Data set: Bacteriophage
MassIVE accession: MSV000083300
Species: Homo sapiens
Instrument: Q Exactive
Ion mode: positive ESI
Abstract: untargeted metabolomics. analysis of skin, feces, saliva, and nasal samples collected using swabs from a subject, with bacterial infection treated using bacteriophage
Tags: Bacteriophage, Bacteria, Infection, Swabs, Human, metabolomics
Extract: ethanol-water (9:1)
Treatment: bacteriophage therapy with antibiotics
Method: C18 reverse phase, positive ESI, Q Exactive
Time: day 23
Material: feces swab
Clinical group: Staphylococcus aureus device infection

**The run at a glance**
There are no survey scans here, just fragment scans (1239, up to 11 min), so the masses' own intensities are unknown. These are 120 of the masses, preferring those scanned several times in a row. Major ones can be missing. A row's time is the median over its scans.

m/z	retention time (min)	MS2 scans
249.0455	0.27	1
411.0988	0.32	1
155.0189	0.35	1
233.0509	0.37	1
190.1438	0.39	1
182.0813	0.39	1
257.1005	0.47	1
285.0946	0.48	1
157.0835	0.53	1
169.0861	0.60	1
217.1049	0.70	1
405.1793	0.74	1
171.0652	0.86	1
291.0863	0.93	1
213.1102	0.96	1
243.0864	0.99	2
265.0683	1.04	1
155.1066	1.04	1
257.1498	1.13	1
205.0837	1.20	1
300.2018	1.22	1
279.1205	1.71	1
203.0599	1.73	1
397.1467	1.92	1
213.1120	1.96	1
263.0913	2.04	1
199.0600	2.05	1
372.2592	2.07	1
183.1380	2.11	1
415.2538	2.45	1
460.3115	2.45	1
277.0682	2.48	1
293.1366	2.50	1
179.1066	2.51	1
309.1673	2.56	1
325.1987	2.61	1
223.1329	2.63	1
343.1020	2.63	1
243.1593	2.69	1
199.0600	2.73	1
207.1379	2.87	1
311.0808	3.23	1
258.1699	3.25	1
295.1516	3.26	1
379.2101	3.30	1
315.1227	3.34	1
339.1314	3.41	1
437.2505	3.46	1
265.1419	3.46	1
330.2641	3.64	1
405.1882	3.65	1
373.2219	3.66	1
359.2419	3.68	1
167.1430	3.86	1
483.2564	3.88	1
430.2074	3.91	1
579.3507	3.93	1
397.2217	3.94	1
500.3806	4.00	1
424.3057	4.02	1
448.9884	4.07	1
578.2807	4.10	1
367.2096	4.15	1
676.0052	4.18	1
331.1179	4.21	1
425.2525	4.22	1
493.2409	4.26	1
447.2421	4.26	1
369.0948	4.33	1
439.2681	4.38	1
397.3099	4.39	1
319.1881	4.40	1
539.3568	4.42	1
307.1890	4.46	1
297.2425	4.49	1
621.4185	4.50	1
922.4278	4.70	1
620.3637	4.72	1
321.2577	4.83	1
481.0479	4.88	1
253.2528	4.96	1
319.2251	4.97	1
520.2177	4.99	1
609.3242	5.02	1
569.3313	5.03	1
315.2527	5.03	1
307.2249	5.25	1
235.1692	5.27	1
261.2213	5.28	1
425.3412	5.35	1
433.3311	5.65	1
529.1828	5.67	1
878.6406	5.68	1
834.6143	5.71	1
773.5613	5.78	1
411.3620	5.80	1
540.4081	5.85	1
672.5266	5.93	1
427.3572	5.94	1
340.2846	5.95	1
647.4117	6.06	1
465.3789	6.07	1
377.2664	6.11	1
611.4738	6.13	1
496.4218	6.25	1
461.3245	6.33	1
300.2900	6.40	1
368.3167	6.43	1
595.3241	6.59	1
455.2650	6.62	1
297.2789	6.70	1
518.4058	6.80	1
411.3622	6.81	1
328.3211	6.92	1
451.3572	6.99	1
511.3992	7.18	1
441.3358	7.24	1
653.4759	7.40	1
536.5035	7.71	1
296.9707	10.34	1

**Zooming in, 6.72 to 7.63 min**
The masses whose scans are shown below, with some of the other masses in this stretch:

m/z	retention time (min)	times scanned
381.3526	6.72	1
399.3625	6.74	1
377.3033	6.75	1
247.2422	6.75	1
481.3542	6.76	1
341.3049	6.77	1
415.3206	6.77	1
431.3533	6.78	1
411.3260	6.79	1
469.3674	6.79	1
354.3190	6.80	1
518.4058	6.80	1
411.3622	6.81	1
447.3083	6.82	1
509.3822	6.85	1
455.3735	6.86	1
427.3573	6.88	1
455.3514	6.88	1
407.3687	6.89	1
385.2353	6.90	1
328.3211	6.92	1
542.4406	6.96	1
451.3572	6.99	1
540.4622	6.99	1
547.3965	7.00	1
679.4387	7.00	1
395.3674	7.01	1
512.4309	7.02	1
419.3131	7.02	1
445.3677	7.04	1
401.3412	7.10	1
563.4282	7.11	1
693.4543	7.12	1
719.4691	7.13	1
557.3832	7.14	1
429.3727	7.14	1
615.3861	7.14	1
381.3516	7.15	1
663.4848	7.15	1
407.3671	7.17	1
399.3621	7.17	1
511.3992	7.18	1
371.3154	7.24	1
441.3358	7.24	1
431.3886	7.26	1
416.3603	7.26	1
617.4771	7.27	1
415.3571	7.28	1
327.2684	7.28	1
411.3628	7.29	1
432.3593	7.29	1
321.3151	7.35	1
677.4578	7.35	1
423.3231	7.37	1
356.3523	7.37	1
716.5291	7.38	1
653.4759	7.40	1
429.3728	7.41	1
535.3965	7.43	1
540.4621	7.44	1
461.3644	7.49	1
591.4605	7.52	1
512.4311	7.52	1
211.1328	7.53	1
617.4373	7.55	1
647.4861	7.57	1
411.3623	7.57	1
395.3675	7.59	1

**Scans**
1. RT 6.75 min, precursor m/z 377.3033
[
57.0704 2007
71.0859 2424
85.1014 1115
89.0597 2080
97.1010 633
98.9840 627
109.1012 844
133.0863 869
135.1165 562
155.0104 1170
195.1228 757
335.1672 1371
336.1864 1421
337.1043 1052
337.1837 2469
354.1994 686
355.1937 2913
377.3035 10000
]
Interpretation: By mass alone: 135.1165 C10H15+, 133.0863 C6H13O3+, 109.1012 C8H13+, 97.1010 C7H13+, 89.0597 C4H9O2+, 85.1014 C6H13+, 71.0859 C5H11+, 57.0704 C4H9+. Formula: undetermined. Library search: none.

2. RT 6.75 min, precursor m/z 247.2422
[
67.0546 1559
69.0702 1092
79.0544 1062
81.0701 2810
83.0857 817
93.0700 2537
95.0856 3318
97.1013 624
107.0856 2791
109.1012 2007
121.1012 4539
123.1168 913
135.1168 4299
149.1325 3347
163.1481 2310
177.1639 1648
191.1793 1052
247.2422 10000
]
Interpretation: The ion is C18H31+.
Peak assignments:
- m/z 67.0546 C5H7+
- m/z 69.0702 C5H9+
- m/z 79.0544 C6H7+
- m/z 81.0701 C6H9+
- m/z 83.0857 C6H11+
- m/z 93.0700 C7H9+
- m/z 95.0856 C7H11+
- m/z 97.1013 C7H13+
- m/z 107.0856 C8H11+
- m/z 109.1012 C8H13+
- m/z 121.1012 C9H13+
- m/z 123.1168 C9H15+
- m/z 135.1168 C10H15+
- m/z 149.1325 C11H17+ (loss of C7H14)
- m/z 163.1481 C12H19+ (loss of C6H12)
- m/z 177.1639 C13H21+ (loss of C5H10)
- m/z 191.1793 C14H23+ (loss of C4H8)
- m/z 247.2422 C18H31+ precursor

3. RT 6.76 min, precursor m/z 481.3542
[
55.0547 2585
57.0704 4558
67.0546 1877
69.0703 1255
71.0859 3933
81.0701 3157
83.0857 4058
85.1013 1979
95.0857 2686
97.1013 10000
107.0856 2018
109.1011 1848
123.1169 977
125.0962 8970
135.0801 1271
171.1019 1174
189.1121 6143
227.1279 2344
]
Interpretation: Tentative composition C28H49O6+.
Peak assignments:
- m/z 55.0547 C4H7+
- m/z 57.0704 C4H9+
- m/z 67.0546 C5H7+
- m/z 69.0703 C5H9+
- m/z 71.0859 C5H11+
- m/z 81.0701 C6H9+
- m/z 83.0857 C6H11+
- m/z 85.1013 C6H13+
- m/z 95.0857 C7H11+
- m/z 97.1013 C7H13+
- m/z 107.0856 C8H11+
- m/z 109.1011 C8H13+
- m/z 123.1169 C9H15+
- m/z 125.0962 C8H13O+
- m/z 135.0801 C9H11O+
- m/z 171.1019 C9H15O3+
- m/z 189.1121 C9H17O4+
- m/z 227.1279 C12H19O4+

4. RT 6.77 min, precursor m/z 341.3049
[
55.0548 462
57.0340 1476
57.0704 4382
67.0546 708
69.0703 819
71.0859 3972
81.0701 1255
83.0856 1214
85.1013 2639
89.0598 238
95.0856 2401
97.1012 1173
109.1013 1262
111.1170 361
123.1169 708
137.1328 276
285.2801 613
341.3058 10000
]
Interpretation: Probably MG 18:0, C21H42O4, as [M+H-H2O]+.
Peak assignments:
- m/z 55.0548 C4H7+
- m/z 57.0340 C3H5O+
- m/z 57.0704 C4H9+
- m/z 67.0546 C5H7+
- m/z 69.0703 C5H9+
- m/z 71.0859 C5H11+
- m/z 81.0701 C6H9+
- m/z 83.0856 C6H11+
- m/z 85.1013 C6H13+
- m/z 95.0856 C7H11+
- m/z 97.1012 C7H13+
- m/z 109.1013 C8H13+
- m/z 111.1170 C8H15+
- m/z 123.1169 C9H15+
- m/z 137.1328 C10H17+
- m/z 341.3058 C21H41O3+ precursor

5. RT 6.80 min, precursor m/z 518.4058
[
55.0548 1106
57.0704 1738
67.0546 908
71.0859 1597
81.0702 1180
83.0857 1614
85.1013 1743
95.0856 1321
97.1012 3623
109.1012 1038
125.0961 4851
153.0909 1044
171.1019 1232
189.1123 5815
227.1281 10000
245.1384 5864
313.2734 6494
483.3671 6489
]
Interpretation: Tentative composition C28H56NO7+.
Peak assignments:
- m/z 55.0548 C4H7+
- m/z 57.0704 C4H9+
- m/z 67.0546 C5H7+
- m/z 71.0859 C5H11+
- m/z 81.0702 C6H9+
- m/z 83.0857 C6H11+
- m/z 85.1013 C6H13+
- m/z 95.0856 C7H11+
- m/z 97.1012 C7H13+
- m/z 109.1012 C8H13+
- m/z 125.0961 C8H13O+
- m/z 153.0909 C9H13O2+
- m/z 171.1019 C9H15O3+
- m/z 189.1123 C9H17O4+
- m/z 227.1281 C12H19O4+
- m/z 245.1384 C12H21O5+
- m/z 313.2734 C19H37O3+
- m/z 483.3671 C28H51O6+ (loss of H2O + NH3)

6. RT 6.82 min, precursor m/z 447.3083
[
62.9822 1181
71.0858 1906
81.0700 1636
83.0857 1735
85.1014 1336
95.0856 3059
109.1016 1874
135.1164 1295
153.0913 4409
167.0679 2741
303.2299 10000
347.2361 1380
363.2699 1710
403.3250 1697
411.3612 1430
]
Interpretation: By mass alone: 153.0913 C9H13O2+, 135.1164 C10H15+, 109.1016 C8H13+, 95.0856 C7H11+, 85.1014 C6H13+, 83.0857 C6H11+, 81.0700 C6H9+, 71.0858 C5H11+. Tentative formulas, best first: C25H44NaO5+ 0.09. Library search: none.

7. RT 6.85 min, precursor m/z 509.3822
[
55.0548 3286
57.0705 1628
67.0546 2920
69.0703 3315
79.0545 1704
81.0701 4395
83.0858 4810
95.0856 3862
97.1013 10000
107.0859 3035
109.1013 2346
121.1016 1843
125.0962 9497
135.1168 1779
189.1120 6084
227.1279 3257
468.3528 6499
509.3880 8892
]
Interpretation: By mass alone: 135.1168 C10H15+, 125.0962 C8H13O+, 121.1016 C9H13+, 109.1013 C8H13+, 107.0859 C8H11+, 97.1013 C7H13+, 95.0856 C7H11+, 83.0858 C6H11+, 81.0701 C6H9+, 79.0545 C6H7+, 69.0703 C5H9+, 67.0546 C5H7+, 57.0705 C4H9+. Formula: undetermined. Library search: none.

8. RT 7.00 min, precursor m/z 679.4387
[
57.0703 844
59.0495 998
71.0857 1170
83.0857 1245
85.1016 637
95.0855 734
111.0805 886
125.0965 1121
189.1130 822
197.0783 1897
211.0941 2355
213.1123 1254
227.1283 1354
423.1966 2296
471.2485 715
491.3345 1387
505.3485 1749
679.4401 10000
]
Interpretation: Tentative composition C36H64NaO10+.
Peak assignments:
- m/z 57.0703 C4H9+
- m/z 59.0495 C3H7O+
- m/z 71.0857 C5H11+
- m/z 83.0857 C6H11+
- m/z 85.1016 C6H13+
- m/z 95.0855 C7H11+
- m/z 111.0805 C7H11O+
- m/z 125.0965 C8H13O+
- m/z 189.1130 C9H17O4+
- m/z 197.0783 C8H14NaO4+
- m/z 211.0941 C9H16NaO4+
- m/z 213.1123 C11H17O4+
- m/z 227.1283 C12H19O4+
- m/z 491.3345 C27H48NaO6+
- m/z 505.3485 C28H50NaO6+
- m/z 679.4401 C36H64NaO10+ precursor

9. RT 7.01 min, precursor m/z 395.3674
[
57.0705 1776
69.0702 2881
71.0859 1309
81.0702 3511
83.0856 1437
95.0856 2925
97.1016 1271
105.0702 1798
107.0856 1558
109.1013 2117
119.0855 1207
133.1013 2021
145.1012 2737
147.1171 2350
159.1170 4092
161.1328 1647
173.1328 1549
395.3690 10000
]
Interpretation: The ion is C29H47+. Class: Steroids and steroid derivatives.
Peak assignments:
- m/z 57.0705 C4H9+
- m/z 69.0702 C5H9+
- m/z 71.0859 C5H11+
- m/z 81.0702 C6H9+
- m/z 83.0856 C6H11+
- m/z 95.0856 C7H11+
- m/z 97.1016 C7H13+
- m/z 105.0702 C8H9+
- m/z 107.0856 C8H11+
- m/z 109.1013 C8H13+
- m/z 119.0855 C9H11+
- m/z 133.1013 C10H13+
- m/z 145.1012 C11H13+
- m/z 147.1171 C11H15+
- m/z 159.1170 C12H15+
- m/z 161.1328 C12H17+
- m/z 173.1328 C13H17+
- m/z 395.3690 C29H47+ precursor

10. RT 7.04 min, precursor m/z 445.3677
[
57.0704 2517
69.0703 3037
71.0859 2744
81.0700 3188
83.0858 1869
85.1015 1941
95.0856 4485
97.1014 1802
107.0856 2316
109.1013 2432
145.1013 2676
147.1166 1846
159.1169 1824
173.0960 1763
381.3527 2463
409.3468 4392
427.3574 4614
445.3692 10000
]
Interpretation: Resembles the [M+H-H2O]+ spectrum of cholestan-6-oxo-3,5-diol (LMST01010126) (CC(C)CCCC(C)C1CCC2C3CC(=O)C4(O)CC(O)CCC4(C)C3CCC12C, m/z 401.3414); the precursor differs by +C2H4O. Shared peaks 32, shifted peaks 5. That gives C29H49O3+. Treat the relationship as a lead only.
Peak assignments:
- m/z 57.0704 C4H9+
- m/z 69.0703 C5H9+
- m/z 71.0859 C5H11+
- m/z 81.0700 C6H9+
- m/z 83.0858 C6H11+
- m/z 95.0856 C7H11+
- m/z 97.1014 C7H13+
- m/z 107.0856 C8H11+
- m/z 109.1013 C8H13+
- m/z 145.1013 C11H13+
- m/z 147.1166 C11H15+
- m/z 159.1169 C12H15+
- m/z 409.3468 C29H45O+ (loss of 2 H2O)
- m/z 427.3574 C29H47O2+ (loss of H2O)
- m/z 445.3692 C29H49O3+ precursor

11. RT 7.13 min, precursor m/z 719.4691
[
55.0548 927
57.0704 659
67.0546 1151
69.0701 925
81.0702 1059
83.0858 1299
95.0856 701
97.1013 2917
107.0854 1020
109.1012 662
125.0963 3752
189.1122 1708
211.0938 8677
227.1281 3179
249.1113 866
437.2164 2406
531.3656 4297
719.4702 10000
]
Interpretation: By mass alone: 125.0963 C8H13O+, 109.1012 C8H13+, 107.0854 C8H11+, 97.1013 C7H13+, 95.0856 C7H11+, 83.0858 C6H11+, 81.0702 C6H9+, 69.0701 C5H9+, 67.0546 C5H7+, 57.0704 C4H9+, 55.0548 C4H7+. Formula: undetermined. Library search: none.

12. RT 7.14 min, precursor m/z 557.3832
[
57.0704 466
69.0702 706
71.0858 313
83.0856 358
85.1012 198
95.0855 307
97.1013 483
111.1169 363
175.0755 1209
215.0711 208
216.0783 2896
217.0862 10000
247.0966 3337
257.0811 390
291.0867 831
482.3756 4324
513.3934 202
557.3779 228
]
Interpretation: Ion C34H53O6+, likely [M+H]+ of C34H52O6; structure open.
Peak assignments:
- m/z 57.0704 C4H9+
- m/z 69.0702 C5H9+
- m/z 97.1013 C7H13+
- m/z 175.0755 C11H11O2+
- m/z 216.0783 C13H12O3+•
- m/z 217.0862 C13H13O3+
- m/z 247.0966 C14H15O4+
- m/z 291.0867 C15H15O6+
- m/z 482.3756 C32H50O3+•
- m/z 557.3779 C34H53O6+ precursor

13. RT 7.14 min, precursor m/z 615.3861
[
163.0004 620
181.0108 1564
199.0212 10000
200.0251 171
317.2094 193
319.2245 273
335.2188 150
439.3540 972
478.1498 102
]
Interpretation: Tentative composition C34H56NaO8+.
Peak assignments:
- m/z 163.0004 C6H4NaO4+
- m/z 181.0108 C6H6NaO5+
- m/z 199.0212 C6H8NaO6+
- m/z 439.3540 C28H48NaO2+

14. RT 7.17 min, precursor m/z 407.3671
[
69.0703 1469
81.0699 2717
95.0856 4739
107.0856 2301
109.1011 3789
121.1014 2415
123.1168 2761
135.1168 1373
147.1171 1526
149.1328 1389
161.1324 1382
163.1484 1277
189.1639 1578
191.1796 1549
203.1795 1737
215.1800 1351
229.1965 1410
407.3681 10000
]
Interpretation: The ion is C30H47+.
Peak assignments:
- m/z 69.0703 C5H9+
- m/z 81.0699 C6H9+
- m/z 95.0856 C7H11+
- m/z 107.0856 C8H11+
- m/z 109.1011 C8H13+
- m/z 121.1014 C9H13+
- m/z 123.1168 C9H15+
- m/z 135.1168 C10H15+
- m/z 147.1171 C11H15+
- m/z 149.1328 C11H17+
- m/z 161.1324 C12H17+
- m/z 163.1484 C12H19+
- m/z 189.1639 C14H21+
- m/z 191.1796 C14H23+
- m/z 203.1795 C15H23+
- m/z 215.1800 C16H23+
- m/z 407.3681 C30H47+ precursor

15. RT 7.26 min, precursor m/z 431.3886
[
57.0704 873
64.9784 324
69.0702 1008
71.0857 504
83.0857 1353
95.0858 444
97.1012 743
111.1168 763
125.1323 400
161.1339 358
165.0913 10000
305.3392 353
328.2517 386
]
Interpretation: Putatively alpha-Tocopherol (C29H50O2, [M+H]+): Cc1c(C)c2c(c(C)c1O)CCC(C)(CCCC(C)CCCC(C)CCCC(C)C)O2 Chain, branch and double-bond positions are not determined. Class: Lipids and lipid-like molecules > Prenol lipids.
Peak assignments:
- m/z 57.0704 C4H9+
- m/z 71.0857 C5H11+
- m/z 83.0857 C6H11+
- m/z 97.1012 C7H13+
- m/z 111.1168 C8H15+
- m/z 125.1323 C9H17+
- m/z 165.0913 C10H13O2+

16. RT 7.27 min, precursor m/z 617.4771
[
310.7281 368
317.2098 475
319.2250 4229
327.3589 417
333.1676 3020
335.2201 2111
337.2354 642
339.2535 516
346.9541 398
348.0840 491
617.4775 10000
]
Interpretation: Tentative composition C36H66NaO6+. A better scan would help confirm this.
Peak assignments:
- m/z 317.2098 C18H30NaO3+
- m/z 319.2250 C18H32NaO3+
- m/z 333.1676 C17H26NaO5+
- m/z 335.2201 C18H32NaO4+
- m/z 337.2354 C18H34NaO4+
- m/z 339.2535 C20H35O4+
- m/z 617.4775 C36H66NaO6+ precursor

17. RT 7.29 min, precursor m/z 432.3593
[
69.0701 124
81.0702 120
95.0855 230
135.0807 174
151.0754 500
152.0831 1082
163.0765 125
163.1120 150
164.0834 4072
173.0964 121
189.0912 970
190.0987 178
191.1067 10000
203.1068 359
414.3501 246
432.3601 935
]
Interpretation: By mass alone: 151.0754 C9H11O2+. Tentative formulas, best first: C24H51NO3P+ 0.21; C26H46N3O2+ 0.12. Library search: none.

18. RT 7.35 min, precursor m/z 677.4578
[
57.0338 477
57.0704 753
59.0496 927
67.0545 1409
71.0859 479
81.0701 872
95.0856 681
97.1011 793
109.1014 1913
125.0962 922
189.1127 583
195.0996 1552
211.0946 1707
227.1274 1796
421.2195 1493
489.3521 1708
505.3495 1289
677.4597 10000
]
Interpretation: Tentative composition C37H66NaO9+.
Peak assignments:
- m/z 57.0338 C3H5O+
- m/z 57.0704 C4H9+
- m/z 59.0496 C3H7O+
- m/z 67.0545 C5H7+
- m/z 71.0859 C5H11+
- m/z 81.0701 C6H9+
- m/z 95.0856 C7H11+
- m/z 97.1011 C7H13+
- m/z 109.1014 C8H13+
- m/z 125.0962 C8H13O+
- m/z 189.1127 C9H17O4+
- m/z 195.0996 C9H16NaO3+
- m/z 211.0946 C9H16NaO4+
- m/z 227.1274 C12H19O4+
- m/z 421.2195 C21H34NaO7+
- m/z 505.3495 C28H50NaO6+
- m/z 677.4597 C37H66NaO9+ precursor

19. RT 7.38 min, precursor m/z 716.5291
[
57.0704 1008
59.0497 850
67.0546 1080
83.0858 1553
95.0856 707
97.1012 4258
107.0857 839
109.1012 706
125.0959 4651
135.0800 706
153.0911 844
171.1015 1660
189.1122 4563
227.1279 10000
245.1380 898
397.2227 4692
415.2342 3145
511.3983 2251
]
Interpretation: Tentative composition C39H74NO10+.
Peak assignments:
- m/z 57.0704 C4H9+
- m/z 59.0497 C3H7O+
- m/z 67.0546 C5H7+
- m/z 83.0858 C6H11+
- m/z 95.0856 C7H11+
- m/z 97.1012 C7H13+
- m/z 107.0857 C8H11+
- m/z 109.1012 C8H13+
- m/z 125.0959 C8H13O+
- m/z 135.0800 C9H11O+
- m/z 153.0911 C9H13O2+
- m/z 171.1015 C9H15O3+
- m/z 189.1122 C9H17O4+
- m/z 227.1279 C12H19O4+
- m/z 245.1380 C12H21O5+
- m/z 415.2342 C21H35O8+
- m/z 511.3983 C30H55O6+

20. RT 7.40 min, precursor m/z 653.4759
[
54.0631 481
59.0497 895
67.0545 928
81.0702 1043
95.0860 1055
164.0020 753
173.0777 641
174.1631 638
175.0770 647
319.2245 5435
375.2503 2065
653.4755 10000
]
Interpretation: Tentative composition C39H66NaO6+.
Peak assignments:
- m/z 59.0497 C3H7O+
- m/z 67.0545 C5H7+
- m/z 81.0702 C6H9+
- m/z 95.0860 C7H11+
- m/z 173.0777 C6H14NaO4+
- m/z 319.2245 C18H32NaO3+
- m/z 375.2503 C21H36NaO4+
- m/z 653.4755 C39H66NaO6+ precursor

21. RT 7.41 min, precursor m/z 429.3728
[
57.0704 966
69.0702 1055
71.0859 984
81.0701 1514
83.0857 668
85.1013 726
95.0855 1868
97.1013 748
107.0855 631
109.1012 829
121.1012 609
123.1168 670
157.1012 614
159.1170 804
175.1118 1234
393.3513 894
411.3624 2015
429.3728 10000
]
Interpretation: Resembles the [M+H-H2O]+ spectrum of cholestan-6-oxo-3,5-diol (LMST01010126) (CC(C)CCCC(C)C1CCC2C3CC(=O)C4(O)CC(O)CCC4(C)C3CCC12C, m/z 401.3414); the precursor differs by +C2H4. 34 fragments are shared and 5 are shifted. That gives C29H49O2+. The link is tentative.
Peak assignments:
- m/z 57.0704 C4H9+
- m/z 69.0702 C5H9+
- m/z 71.0859 C5H11+
- m/z 81.0701 C6H9+
- m/z 83.0857 C6H11+
- m/z 85.1013 C6H13+
- m/z 95.0855 C7H11+
- m/z 97.1013 C7H13+
- m/z 107.0855 C8H11+
- m/z 109.1012 C8H13+
- m/z 121.1012 C9H13+
- m/z 123.1168 C9H15+
- m/z 157.1012 C12H13+
- m/z 159.1170 C12H15+
- m/z 175.1118 C12H15O+
- m/z 393.3513 C29H45+ (loss of 2 H2O)
- m/z 411.3624 C29H47O+ (loss of H2O)
- m/z 429.3728 C29H49O2+ precursor

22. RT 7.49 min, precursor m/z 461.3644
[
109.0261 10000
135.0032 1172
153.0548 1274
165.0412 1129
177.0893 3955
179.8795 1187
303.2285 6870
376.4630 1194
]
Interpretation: By mass alone: 165.0412 C6H5N4O2+, 153.0548 C8H9O3+. Formula: undetermined. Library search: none.

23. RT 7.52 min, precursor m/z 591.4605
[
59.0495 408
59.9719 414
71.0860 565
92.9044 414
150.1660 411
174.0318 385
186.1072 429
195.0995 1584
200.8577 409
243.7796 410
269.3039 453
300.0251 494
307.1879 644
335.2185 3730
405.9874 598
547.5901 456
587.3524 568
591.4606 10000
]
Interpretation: By mass alone: 71.0860 C5H11+, 59.0495 C3H7O+. Formula: undetermined. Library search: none.

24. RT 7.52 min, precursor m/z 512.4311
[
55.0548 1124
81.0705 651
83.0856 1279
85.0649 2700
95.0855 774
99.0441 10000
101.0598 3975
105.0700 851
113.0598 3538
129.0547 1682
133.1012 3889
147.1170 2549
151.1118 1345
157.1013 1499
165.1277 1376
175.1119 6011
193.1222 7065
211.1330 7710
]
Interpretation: Tentative composition C30H58NO5+.
Peak assignments:
- m/z 55.0548 C4H7+
- m/z 81.0705 C6H9+
- m/z 83.0856 C6H11+
- m/z 85.0649 C5H9O+
- m/z 95.0855 C7H11+
- m/z 99.0441 C5H7O2+
- m/z 101.0598 C5H9O2+
- m/z 105.0700 C8H9+
- m/z 113.0598 C6H9O2+
- m/z 129.0547 C6H9O3+
- m/z 133.1012 C10H13+
- m/z 147.1170 C11H15+
- m/z 151.1118 C10H15O+
- m/z 157.1013 C12H13+
- m/z 165.1277 C11H17O+
- m/z 175.1119 C12H15O+
- m/z 193.1222 C12H17O2+
- m/z 211.1330 C12H19O3+

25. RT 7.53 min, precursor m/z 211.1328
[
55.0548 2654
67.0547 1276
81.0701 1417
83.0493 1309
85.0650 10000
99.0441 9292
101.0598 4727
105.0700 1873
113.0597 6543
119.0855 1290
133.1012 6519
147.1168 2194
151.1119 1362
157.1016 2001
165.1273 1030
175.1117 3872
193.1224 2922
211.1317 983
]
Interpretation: The ion is C12H19O3+.
Peak assignments:
- m/z 55.0548 C4H7+
- m/z 67.0547 C5H7+
- m/z 81.0701 C6H9+
- m/z 83.0493 C5H7O+
- m/z 85.0650 C5H9O+
- m/z 99.0441 C5H7O2+
- m/z 101.0598 C5H9O2+
- m/z 105.0700 C8H9+
- m/z 113.0597 C6H9O2+ (loss of C6H10O)
- m/z 119.0855 C9H11+ (loss of C3H8O3)
- m/z 133.1012 C10H13+ (loss of C2H6O3)
- m/z 147.1168 C11H15+ (loss of CH2O2 + H2O)
- m/z 151.1119 C10H15O+ (loss of C2H4O2)
- m/z 157.1016 C12H13+ (loss of 3 H2O)
- m/z 165.1273 C11H17O+ (loss of CH2O2)
- m/z 175.1117 C12H15O+ (loss of 2 H2O)
- m/z 193.1224 C12H17O2+ (loss of H2O)
- m/z 211.1317 C12H19O3+ precursor

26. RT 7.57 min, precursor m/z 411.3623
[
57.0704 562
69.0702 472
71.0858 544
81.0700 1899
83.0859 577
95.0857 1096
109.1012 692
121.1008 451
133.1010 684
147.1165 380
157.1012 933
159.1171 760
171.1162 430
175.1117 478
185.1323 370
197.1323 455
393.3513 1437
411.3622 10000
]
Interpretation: The ion is C29H47O+. Class: Steroids and steroid derivatives.
Peak assignments:
- m/z 57.0704 C4H9+
- m/z 69.0702 C5H9+
- m/z 71.0858 C5H11+
- m/z 81.0700 C6H9+
- m/z 83.0859 C6H11+
- m/z 95.0857 C7H11+
- m/z 109.1012 C8H13+
- m/z 121.1008 C9H13+
- m/z 133.1010 C10H13+
- m/z 147.1165 C11H15+
- m/z 157.1012 C12H13+
- m/z 159.1171 C12H15+
- m/z 171.1162 C13H15+
- m/z 175.1117 C12H15O+
- m/z 185.1323 C14H17+
- m/z 197.1323 C15H17+
- m/z 393.3513 C29H45+ (loss of H2O)
- m/z 411.3622 C29H47O+ precursor

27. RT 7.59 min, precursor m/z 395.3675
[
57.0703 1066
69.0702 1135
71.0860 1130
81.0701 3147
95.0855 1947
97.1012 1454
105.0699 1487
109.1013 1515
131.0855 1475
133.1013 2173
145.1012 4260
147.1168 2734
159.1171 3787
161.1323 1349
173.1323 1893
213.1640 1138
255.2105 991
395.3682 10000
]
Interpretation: The ion is C29H47+. Class: Steroids and steroid derivatives.
Peak assignments:
- m/z 57.0703 C4H9+
- m/z 69.0702 C5H9+
- m/z 71.0860 C5H11+
- m/z 81.0701 C6H9+
- m/z 95.0855 C7H11+
- m/z 97.1012 C7H13+
- m/z 105.0699 C8H9+
- m/z 109.1013 C8H13+
- m/z 131.0855 C10H11+
- m/z 133.1013 C10H13+
- m/z 145.1012 C11H13+
- m/z 147.1168 C11H15+
- m/z 159.1171 C12H15+
- m/z 161.1323 C12H17+
- m/z 173.1323 C13H17+
- m/z 213.1640 C16H21+
- m/z 255.2105 C19H27+
- m/z 395.3682 C29H47+ precursor

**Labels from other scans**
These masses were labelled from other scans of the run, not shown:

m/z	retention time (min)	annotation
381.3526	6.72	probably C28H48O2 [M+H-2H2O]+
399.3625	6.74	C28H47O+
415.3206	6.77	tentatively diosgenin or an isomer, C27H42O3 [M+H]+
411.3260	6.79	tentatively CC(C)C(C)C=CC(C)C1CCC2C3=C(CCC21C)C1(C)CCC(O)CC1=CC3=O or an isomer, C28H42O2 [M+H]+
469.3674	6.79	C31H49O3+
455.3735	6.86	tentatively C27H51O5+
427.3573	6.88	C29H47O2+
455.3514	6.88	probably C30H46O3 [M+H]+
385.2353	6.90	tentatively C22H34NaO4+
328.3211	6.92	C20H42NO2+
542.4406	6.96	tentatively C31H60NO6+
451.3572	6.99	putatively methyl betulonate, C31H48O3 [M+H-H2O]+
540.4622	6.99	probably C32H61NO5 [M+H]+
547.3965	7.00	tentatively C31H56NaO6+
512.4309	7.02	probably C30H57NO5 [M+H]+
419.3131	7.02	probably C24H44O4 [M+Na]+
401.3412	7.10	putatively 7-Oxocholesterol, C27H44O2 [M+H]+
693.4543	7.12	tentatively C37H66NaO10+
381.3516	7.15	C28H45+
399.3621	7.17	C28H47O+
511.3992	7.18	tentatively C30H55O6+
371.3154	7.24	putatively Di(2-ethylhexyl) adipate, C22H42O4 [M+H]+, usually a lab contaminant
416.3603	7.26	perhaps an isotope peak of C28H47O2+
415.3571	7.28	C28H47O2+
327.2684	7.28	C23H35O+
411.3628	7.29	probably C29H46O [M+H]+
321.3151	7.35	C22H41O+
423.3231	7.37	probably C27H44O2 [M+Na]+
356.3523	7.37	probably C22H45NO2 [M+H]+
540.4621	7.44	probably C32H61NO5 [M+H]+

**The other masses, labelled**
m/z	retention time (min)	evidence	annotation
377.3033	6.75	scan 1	unlabelled
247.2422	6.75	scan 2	C18H31+
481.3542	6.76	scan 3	tentatively C28H49O6+
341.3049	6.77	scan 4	likely MG 18:0, C21H42O4 [M+H-H2O]+
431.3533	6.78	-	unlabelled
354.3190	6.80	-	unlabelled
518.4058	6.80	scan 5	tentatively C28H56NO7+
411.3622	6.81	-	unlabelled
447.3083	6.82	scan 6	unlabelled
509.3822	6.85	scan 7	unlabelled
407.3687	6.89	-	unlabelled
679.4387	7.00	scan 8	tentatively C36H64NaO10+
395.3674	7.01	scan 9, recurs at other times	C29H47+ (perhaps background, or a peak's tail)
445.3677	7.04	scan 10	C29H49O3+
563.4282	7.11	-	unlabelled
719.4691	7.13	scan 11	unlabelled
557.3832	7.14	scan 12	probably C34H52O6 [M+H]+
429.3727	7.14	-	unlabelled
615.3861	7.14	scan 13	tentatively C34H56NaO8+
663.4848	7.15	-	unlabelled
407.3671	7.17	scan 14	C30H47+
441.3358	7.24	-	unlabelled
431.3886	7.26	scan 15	putatively alpha-Tocopherol or an isomer, C29H50O2 [M+H]+
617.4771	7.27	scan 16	tentatively C36H66NaO6+
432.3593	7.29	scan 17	unlabelled
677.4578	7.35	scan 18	tentatively C37H66NaO9+
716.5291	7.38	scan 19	tentatively C39H74NO10+
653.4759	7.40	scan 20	tentatively C39H66NaO6+
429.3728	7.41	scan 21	C29H49O2+
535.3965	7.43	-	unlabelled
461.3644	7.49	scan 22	unlabelled
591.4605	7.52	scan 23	unlabelled
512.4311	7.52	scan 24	tentatively C30H58NO5+
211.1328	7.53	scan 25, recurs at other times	C12H19O3+ (perhaps background, or a peak's tail)
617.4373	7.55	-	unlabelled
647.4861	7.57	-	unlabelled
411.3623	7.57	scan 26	C29H47O+
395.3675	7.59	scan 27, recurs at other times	C29H47+ (perhaps background, or a peak's tail)